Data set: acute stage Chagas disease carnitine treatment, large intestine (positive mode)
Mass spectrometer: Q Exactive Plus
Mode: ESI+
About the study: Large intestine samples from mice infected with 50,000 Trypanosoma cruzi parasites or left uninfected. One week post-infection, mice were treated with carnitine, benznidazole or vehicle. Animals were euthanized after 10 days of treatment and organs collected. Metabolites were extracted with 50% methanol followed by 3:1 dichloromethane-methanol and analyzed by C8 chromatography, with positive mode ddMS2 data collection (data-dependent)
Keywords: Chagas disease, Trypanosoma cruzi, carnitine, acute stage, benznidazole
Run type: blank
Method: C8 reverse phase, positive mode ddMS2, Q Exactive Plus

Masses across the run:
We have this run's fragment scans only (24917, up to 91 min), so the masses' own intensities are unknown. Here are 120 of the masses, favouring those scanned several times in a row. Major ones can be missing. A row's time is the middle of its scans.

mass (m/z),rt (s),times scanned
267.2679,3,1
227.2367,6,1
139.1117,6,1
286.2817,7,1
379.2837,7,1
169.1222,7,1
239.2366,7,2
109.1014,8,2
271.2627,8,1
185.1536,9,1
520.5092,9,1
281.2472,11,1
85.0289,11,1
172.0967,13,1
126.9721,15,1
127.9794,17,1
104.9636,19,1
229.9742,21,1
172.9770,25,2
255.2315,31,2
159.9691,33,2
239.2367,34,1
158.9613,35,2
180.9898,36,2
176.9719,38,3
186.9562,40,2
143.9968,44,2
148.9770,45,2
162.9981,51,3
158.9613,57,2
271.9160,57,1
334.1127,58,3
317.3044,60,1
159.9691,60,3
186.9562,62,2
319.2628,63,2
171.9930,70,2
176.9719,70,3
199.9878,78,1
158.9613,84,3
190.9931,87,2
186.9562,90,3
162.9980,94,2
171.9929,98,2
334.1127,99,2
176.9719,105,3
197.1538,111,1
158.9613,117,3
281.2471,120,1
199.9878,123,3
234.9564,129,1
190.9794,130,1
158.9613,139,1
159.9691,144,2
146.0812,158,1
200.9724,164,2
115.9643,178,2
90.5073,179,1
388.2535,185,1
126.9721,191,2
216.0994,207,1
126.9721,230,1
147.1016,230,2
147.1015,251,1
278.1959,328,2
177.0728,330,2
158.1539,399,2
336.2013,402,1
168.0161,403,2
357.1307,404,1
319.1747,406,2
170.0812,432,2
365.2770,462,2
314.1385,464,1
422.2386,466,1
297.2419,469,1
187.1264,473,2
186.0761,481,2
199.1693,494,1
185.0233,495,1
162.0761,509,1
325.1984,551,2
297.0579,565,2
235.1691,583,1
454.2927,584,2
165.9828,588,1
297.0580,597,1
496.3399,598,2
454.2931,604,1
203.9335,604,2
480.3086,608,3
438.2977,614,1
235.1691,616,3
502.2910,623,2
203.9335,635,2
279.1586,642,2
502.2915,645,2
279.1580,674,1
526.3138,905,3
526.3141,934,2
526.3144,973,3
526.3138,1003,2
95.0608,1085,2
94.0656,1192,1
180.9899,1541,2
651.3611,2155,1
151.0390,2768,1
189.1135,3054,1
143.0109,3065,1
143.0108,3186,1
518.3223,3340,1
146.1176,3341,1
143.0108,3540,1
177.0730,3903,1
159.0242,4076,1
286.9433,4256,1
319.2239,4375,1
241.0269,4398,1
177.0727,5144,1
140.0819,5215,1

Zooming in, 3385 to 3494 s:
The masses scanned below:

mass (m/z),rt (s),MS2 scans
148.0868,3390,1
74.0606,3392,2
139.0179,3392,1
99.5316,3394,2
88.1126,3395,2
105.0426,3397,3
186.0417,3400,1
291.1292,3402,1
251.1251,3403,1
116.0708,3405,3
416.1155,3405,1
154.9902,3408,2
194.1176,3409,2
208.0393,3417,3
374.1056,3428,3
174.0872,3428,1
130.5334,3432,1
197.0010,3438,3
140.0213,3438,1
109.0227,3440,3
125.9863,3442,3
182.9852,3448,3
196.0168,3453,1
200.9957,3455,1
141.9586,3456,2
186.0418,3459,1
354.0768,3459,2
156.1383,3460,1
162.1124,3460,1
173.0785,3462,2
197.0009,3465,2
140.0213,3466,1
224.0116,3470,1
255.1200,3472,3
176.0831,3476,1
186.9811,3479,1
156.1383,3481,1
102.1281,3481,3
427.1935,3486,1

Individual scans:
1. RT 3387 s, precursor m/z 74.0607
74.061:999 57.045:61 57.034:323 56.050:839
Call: Ion formula probably C3H8NO+.
Structure candidates for C3H7NO [M+H]+, most likely first: 15% 2-aminoprop-2-en-1-ol, C=C(N)CO | 11% N-Methylacetamide, CNC(C)=O | 9% Propanamide, CCC(N)=O | 8% 3-aminoprop-2-en-1-ol, NC=CCO | 7% Aminoacetone, CC(=O)CN | 50% none of these
Peak assignments: 74.061 = C3H8NO+ (precursor) | 57.034 = C3H5O+ (loss of NH3) | 56.050 = C3H6N+ (loss of H2O)

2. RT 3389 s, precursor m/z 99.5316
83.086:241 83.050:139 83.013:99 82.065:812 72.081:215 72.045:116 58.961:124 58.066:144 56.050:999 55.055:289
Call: Unassigned.

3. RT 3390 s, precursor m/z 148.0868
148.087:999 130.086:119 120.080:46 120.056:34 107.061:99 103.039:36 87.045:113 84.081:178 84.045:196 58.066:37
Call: Mass differences fit C2H4 to 120.056. Fragments with one fitting formula: 120.080 C8H10N+, 120.056 C6H6N3+, 107.061 C6H7N2+. Often a marker: 120.080 (phenylalanine immonium); isomers are possible.

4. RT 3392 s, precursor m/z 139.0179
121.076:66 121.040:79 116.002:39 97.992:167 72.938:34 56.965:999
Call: Reads as calcium adduct ion (CaC4H7N2O+).

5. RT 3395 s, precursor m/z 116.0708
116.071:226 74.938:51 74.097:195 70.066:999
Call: Likely Proline, O=C(O)C1CCCN1 or a close isomer (C5H9NO2, [M+H]+). Class: Carboxylic acids and derivatives.
Structure candidates for C5H9NO2 [M+H]+, most likely first: 50% Proline, O=C(O)C1CCCN1 | 3% 2-(prop-1-enylamino)acetic acid, CC=CNCC(=O)O | 47% none of these
Peak assignments: 116.071 = C5H10NO2+ (precursor) | 70.066 = C4H8N+ (loss of CH2O2)

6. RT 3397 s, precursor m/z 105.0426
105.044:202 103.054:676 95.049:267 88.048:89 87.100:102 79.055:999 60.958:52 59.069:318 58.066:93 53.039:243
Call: No confident match or formula.

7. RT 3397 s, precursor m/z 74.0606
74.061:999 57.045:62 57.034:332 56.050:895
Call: Ion formula probably C3H8NO+.
Structure candidates for C3H7NO [M+H]+, most likely first: 15% 2-aminoprop-2-en-1-ol, C=C(N)CO | 11% N-Methylacetamide, CNC(C)=O | 9% Propanamide, CCC(N)=O | 8% 3-aminoprop-2-en-1-ol, NC=CCO | 7% Aminoacetone, CC(=O)CN | 50% none of these
Peak assignments: 74.061 = C3H8NO+ (precursor) | 57.034 = C3H5O+ (loss of NH3) | 56.050 = C3H6N+ (loss of H2O)

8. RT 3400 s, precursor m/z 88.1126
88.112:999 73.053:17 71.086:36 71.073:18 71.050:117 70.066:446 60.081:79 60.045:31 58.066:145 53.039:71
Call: C5H14N+; most likely C5H13N as [M+H]+. No structure assigned.

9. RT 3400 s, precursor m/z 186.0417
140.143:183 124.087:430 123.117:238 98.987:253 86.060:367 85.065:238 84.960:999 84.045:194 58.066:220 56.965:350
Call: Fragments with one fitting formula: 84.045 C4H6NO+. Often a marker: 84.045 (glutamate or glutamine fragment); isomers are possible.

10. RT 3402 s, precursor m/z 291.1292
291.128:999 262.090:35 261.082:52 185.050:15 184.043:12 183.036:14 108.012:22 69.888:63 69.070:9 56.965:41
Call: Ion formula C20H20P+; adduct and structure open.

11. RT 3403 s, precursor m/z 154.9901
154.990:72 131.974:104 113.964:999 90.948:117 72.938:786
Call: Reads as inorganic or metal-containing ion.

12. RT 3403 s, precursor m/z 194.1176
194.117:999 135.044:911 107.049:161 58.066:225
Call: [M]+ of C11H16NO2; best candidate, uncertain: (4-carboxyphenyl)methyl-trimethylazanium, C[N+](C)(C)Cc1ccc(C(=O)O)cc1.
Structure candidates for C11H16NO2 [M]+, most likely first: 58% (4-carboxyphenyl)methyl-trimethylazanium, C[N+](C)(C)Cc1ccc(C(=O)O)cc1 | 6% (3-carboxyphenyl)methyl-trimethylazanium, C[N+](C)(C)Cc1cccc(C(=O)O)c1 | 36% none of these
Peak assignments: 194.117 = C11H16NO2+ (precursor) | 135.044 = C8H7O2+ (loss of C3H9N) | 107.049 = C7H7O+ (loss of C4H9NO) | 58.066 = C3H8N+

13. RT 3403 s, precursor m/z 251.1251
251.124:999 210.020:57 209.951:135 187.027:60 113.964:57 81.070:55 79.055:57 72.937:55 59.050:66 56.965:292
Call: C12H20NaO4+; most likely C12H20O4 as [M+Na]+. No structure assigned.

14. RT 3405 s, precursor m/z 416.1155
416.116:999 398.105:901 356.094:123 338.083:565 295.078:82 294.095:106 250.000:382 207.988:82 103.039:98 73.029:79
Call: C15H23NNaO11+; most likely C15H23NO11 as [M+Na]+. No structure assigned.
Structure candidates for C15H23NO11 [M+Na]+, most likely first: 13% CC(=O)NC1C(O)CC(O)(C(=O)O)OC1C(OC(C)=O)C(O)COC(C)=O | 8% CC(=O)NC1C(O)CC(O)(C(=O)O)OC1C(O)C(COC(C)=O)OC(C)=O | 4% CC(=O)NC(C(O)CC(=O)C(=O)O)C(O)C(OC(C)=O)C(O)COC(C)=O | 3% CC(=O)NC1C(OC(C)=O)CC(O)(C(=O)O)OC1C(O)C(O)COC(C)=O (in silico) | 72% none of these
Peak assignments: 416.116 = C15H23NNaO11+ (precursor) | 398.105 = C15H21NNaO10+ (loss of H2O) | 294.095 = C12H17NNaO6+ | 103.039 = C4H7O3+ | 73.029 = C3H5O2+

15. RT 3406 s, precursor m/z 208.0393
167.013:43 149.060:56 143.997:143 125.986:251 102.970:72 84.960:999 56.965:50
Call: Reads as inorganic or metal-containing ion.

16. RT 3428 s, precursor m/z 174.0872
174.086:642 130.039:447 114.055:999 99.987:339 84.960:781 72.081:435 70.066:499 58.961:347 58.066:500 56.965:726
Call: Ion formula probably C6H12N3O3+. This spectrum alone may not be enough to confirm it.

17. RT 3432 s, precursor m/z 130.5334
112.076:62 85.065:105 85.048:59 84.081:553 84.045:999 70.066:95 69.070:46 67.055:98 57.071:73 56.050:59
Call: No annotation.

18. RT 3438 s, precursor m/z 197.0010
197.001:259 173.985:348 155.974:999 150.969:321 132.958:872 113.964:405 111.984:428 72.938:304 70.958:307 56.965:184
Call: Reads as inorganic or metal-containing ion.

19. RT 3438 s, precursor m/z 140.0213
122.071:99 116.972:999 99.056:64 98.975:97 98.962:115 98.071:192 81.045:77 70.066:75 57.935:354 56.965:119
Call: No confident match or formula.

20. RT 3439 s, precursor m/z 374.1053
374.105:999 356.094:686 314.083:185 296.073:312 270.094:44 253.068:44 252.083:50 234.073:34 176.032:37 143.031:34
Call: C13H21NNaO10+; most likely C13H21NO10 as [M+Na]+. No structure assigned.

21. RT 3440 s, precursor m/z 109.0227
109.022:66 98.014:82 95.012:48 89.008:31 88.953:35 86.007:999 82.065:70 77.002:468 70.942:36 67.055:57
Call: Unassigned.

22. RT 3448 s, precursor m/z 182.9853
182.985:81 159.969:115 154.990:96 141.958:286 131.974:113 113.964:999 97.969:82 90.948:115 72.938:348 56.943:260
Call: Reads as inorganic or metal-containing ion.

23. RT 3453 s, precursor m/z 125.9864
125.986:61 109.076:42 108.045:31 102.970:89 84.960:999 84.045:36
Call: Reads as calcium adduct ion (CaC3H4NO2+).

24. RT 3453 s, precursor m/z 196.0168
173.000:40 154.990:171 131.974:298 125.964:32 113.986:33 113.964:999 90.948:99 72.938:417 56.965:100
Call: Reads as inorganic or metal-containing ion.

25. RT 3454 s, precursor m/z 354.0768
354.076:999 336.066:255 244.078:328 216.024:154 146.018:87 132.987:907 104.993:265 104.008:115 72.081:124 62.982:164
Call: Mass differences fit H2O to 336.066. Fragments with one fitting formula: 72.081 C4H10N+.

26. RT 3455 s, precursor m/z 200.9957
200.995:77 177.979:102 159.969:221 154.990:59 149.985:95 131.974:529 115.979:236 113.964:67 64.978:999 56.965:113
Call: Reads as inorganic or metal-containing ion.

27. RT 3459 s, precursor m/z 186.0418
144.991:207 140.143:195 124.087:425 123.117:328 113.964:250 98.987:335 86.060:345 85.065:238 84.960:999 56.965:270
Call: Unknown.

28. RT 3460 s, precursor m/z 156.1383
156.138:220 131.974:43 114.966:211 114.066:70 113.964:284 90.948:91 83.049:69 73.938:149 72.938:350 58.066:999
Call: Likely Triacetonamine, CC1(C)CC(=O)CC(C)(C)N1 (C9H17NO, [M+H]+). Class: Piperidines.
Structure candidates for C9H17NO [M+H]+, most likely first: 88% Triacetonamine, CC1(C)CC(=O)CC(C)(C)N1 | 12% none of these
Peak assignments: 156.138 = C9H18NO+ (precursor) | 83.049 = C5H7O+ (loss of C4H11N) | 58.066 = C3H8N+ (loss of C6H10O)

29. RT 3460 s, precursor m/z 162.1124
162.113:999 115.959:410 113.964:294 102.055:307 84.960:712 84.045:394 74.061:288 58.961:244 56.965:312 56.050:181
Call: Ion formula probably C7H16NO3+.

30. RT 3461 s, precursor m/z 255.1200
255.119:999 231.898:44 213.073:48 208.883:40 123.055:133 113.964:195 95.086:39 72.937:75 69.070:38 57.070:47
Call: Mass differences fit C3H6 to 213.073. Fragments with one fitting formula: 123.055 C6H7N2O+, 95.086 C7H11+, 69.070 C5H9+, 57.070 C4H9+.

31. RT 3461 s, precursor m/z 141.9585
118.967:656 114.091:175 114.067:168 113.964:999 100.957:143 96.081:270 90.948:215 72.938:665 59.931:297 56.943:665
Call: Reads as inorganic or metal-containing ion.

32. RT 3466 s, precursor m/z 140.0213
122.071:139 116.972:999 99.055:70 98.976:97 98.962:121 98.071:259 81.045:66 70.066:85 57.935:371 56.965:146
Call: Not annotated.

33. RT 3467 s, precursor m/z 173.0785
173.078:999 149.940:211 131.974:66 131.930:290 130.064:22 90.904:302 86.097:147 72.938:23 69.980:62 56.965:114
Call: Unknown.

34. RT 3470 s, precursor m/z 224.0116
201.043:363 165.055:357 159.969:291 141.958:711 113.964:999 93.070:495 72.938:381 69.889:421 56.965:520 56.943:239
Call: Reads as iron adduct ion (FeC7H10N3O2+).

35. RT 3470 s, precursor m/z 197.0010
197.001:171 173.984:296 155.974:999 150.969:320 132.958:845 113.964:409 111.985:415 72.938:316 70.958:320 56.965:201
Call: Reads as inorganic or metal-containing ion.

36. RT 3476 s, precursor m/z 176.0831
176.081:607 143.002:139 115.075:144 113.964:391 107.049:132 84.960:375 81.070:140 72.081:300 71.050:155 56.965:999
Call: Fragments with one fitting formula: 107.049 C7H7O+, 81.070 C6H9+, 72.081 C4H10N+.

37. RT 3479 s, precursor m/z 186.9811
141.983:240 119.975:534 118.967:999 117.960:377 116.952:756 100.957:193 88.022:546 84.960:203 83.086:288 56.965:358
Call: Reads as inorganic or metal-containing ion.

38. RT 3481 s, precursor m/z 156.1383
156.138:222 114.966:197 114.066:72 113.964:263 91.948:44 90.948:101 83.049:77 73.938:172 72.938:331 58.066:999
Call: Likely Triacetonamine, CC1(C)CC(=O)CC(C)(C)N1 (C9H17NO, [M+H]+).

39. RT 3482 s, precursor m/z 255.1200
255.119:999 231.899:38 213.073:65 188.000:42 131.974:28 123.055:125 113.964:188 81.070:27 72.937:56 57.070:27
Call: Mass differences fit C3H6 to 213.073. Fragments with one fitting formula: 123.055 C6H7N2O+, 81.070 C6H9+, 57.070 C4H9+.

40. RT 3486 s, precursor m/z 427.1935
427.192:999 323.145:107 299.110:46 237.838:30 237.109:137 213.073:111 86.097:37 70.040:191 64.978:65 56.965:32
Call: Fragments with one fitting formula: 86.097 C5H12N+, 70.040 C2H4N3+. Often a marker: 86.097 (leucine or isoleucine immonium); isomers are possible. Formula candidates: C17H27N6O7+, score 0.08.

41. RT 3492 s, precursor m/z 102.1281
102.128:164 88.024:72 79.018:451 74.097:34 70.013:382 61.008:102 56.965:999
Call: Ion formula probably C6H16N+. This spectrum alone may not be enough to confirm it. Some main peaks are unassigned, so the spectrum may be mixed.

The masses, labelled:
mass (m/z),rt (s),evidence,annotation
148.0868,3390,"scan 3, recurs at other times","unassigned (perhaps background, or a peak's tail)"
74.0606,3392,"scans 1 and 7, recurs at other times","tentatively C3H8NO+ (perhaps background, or a peak's tail)"
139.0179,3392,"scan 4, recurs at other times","probably a calcium adduct ion (perhaps background, or a peak's tail)"
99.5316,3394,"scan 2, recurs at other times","unassigned (perhaps background, or a peak's tail)"
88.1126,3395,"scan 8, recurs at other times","probably C5H13N [M+H]+ (perhaps background, or a peak's tail)"
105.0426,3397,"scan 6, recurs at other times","unassigned (perhaps background, or a peak's tail)"
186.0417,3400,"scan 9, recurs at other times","unassigned (perhaps background, or a peak's tail)"
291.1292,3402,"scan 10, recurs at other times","probably C20H20P+ (perhaps background, or a peak's tail)"
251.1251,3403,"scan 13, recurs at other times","probably C12H20O4 [M+Na]+ (perhaps background, or a peak's tail)"
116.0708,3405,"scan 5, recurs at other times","likely Proline or an isomer, C5H9NO2 [M+H]+ (perhaps background, or a peak's tail)"
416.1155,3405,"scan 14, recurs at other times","probably C15H23NO11 [M+Na]+ (perhaps background, or a peak's tail)"
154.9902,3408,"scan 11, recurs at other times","probably an inorganic or metal-containing ion (perhaps background, or a peak's tail)"
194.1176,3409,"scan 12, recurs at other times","tentatively (4-carboxyphenyl)methyl-trimethylazanium, C11H16NO2 [M]+, usually a lab contaminant (perhaps background, or a peak's tail)"
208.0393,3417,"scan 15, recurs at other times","probably an inorganic or metal-containing ion (perhaps background, or a peak's tail)"
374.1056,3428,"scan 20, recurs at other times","probably C13H21NO10 [M+Na]+ (perhaps background, or a peak's tail)"
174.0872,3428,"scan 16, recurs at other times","tentatively C6H12N3O3+ (perhaps background, or a peak's tail)"
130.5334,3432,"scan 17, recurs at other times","unassigned (perhaps background, or a peak's tail)"
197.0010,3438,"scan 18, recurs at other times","probably an inorganic or metal-containing ion (perhaps background, or a peak's tail)"
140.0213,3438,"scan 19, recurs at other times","unassigned (perhaps background, or a peak's tail)"
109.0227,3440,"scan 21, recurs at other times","unassigned (perhaps background, or a peak's tail)"
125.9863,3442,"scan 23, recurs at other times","probably a calcium adduct ion (perhaps background, or a peak's tail)"
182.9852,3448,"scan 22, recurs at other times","probably an inorganic or metal-containing ion (perhaps background, or a peak's tail)"
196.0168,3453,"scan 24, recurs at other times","probably an inorganic or metal-containing ion (perhaps background, or a peak's tail)"
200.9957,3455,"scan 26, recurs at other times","probably an inorganic or metal-containing ion (perhaps background, or a peak's tail)"
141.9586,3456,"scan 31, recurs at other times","probably an inorganic or metal-containing ion (perhaps background, or a peak's tail)"
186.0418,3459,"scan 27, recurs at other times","unassigned (perhaps background, or a peak's tail)"
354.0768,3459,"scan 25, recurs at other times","unassigned (perhaps background, or a peak's tail)"
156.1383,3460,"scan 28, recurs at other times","likely Triacetonamine, C9H17NO [M+H]+, usually a lab contaminant (perhaps background, or a peak's tail)"
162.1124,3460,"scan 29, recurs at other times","tentatively C7H16NO3+ (perhaps background, or a peak's tail)"
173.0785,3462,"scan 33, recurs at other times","unassigned (perhaps background, or a peak's tail)"
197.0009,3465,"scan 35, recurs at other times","probably an inorganic or metal-containing ion (perhaps background, or a peak's tail)"
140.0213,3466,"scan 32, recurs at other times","unassigned (perhaps background, or a peak's tail)"
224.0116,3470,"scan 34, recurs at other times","probably an iron adduct ion (perhaps background, or a peak's tail)"
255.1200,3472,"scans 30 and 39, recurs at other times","unassigned (perhaps background, or a peak's tail)"
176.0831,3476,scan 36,unassigned
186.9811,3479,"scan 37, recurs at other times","probably an inorganic or metal-containing ion (perhaps background, or a peak's tail)"
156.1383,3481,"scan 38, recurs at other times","likely Triacetonamine, C9H17NO [M+H]+, usually a lab contaminant (perhaps background, or a peak's tail)"
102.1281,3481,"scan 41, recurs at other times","tentatively C6H16N+ (the spectrum may be mixed) (perhaps background, or a peak's tail)"
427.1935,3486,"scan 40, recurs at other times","unassigned (perhaps background, or a peak's tail)"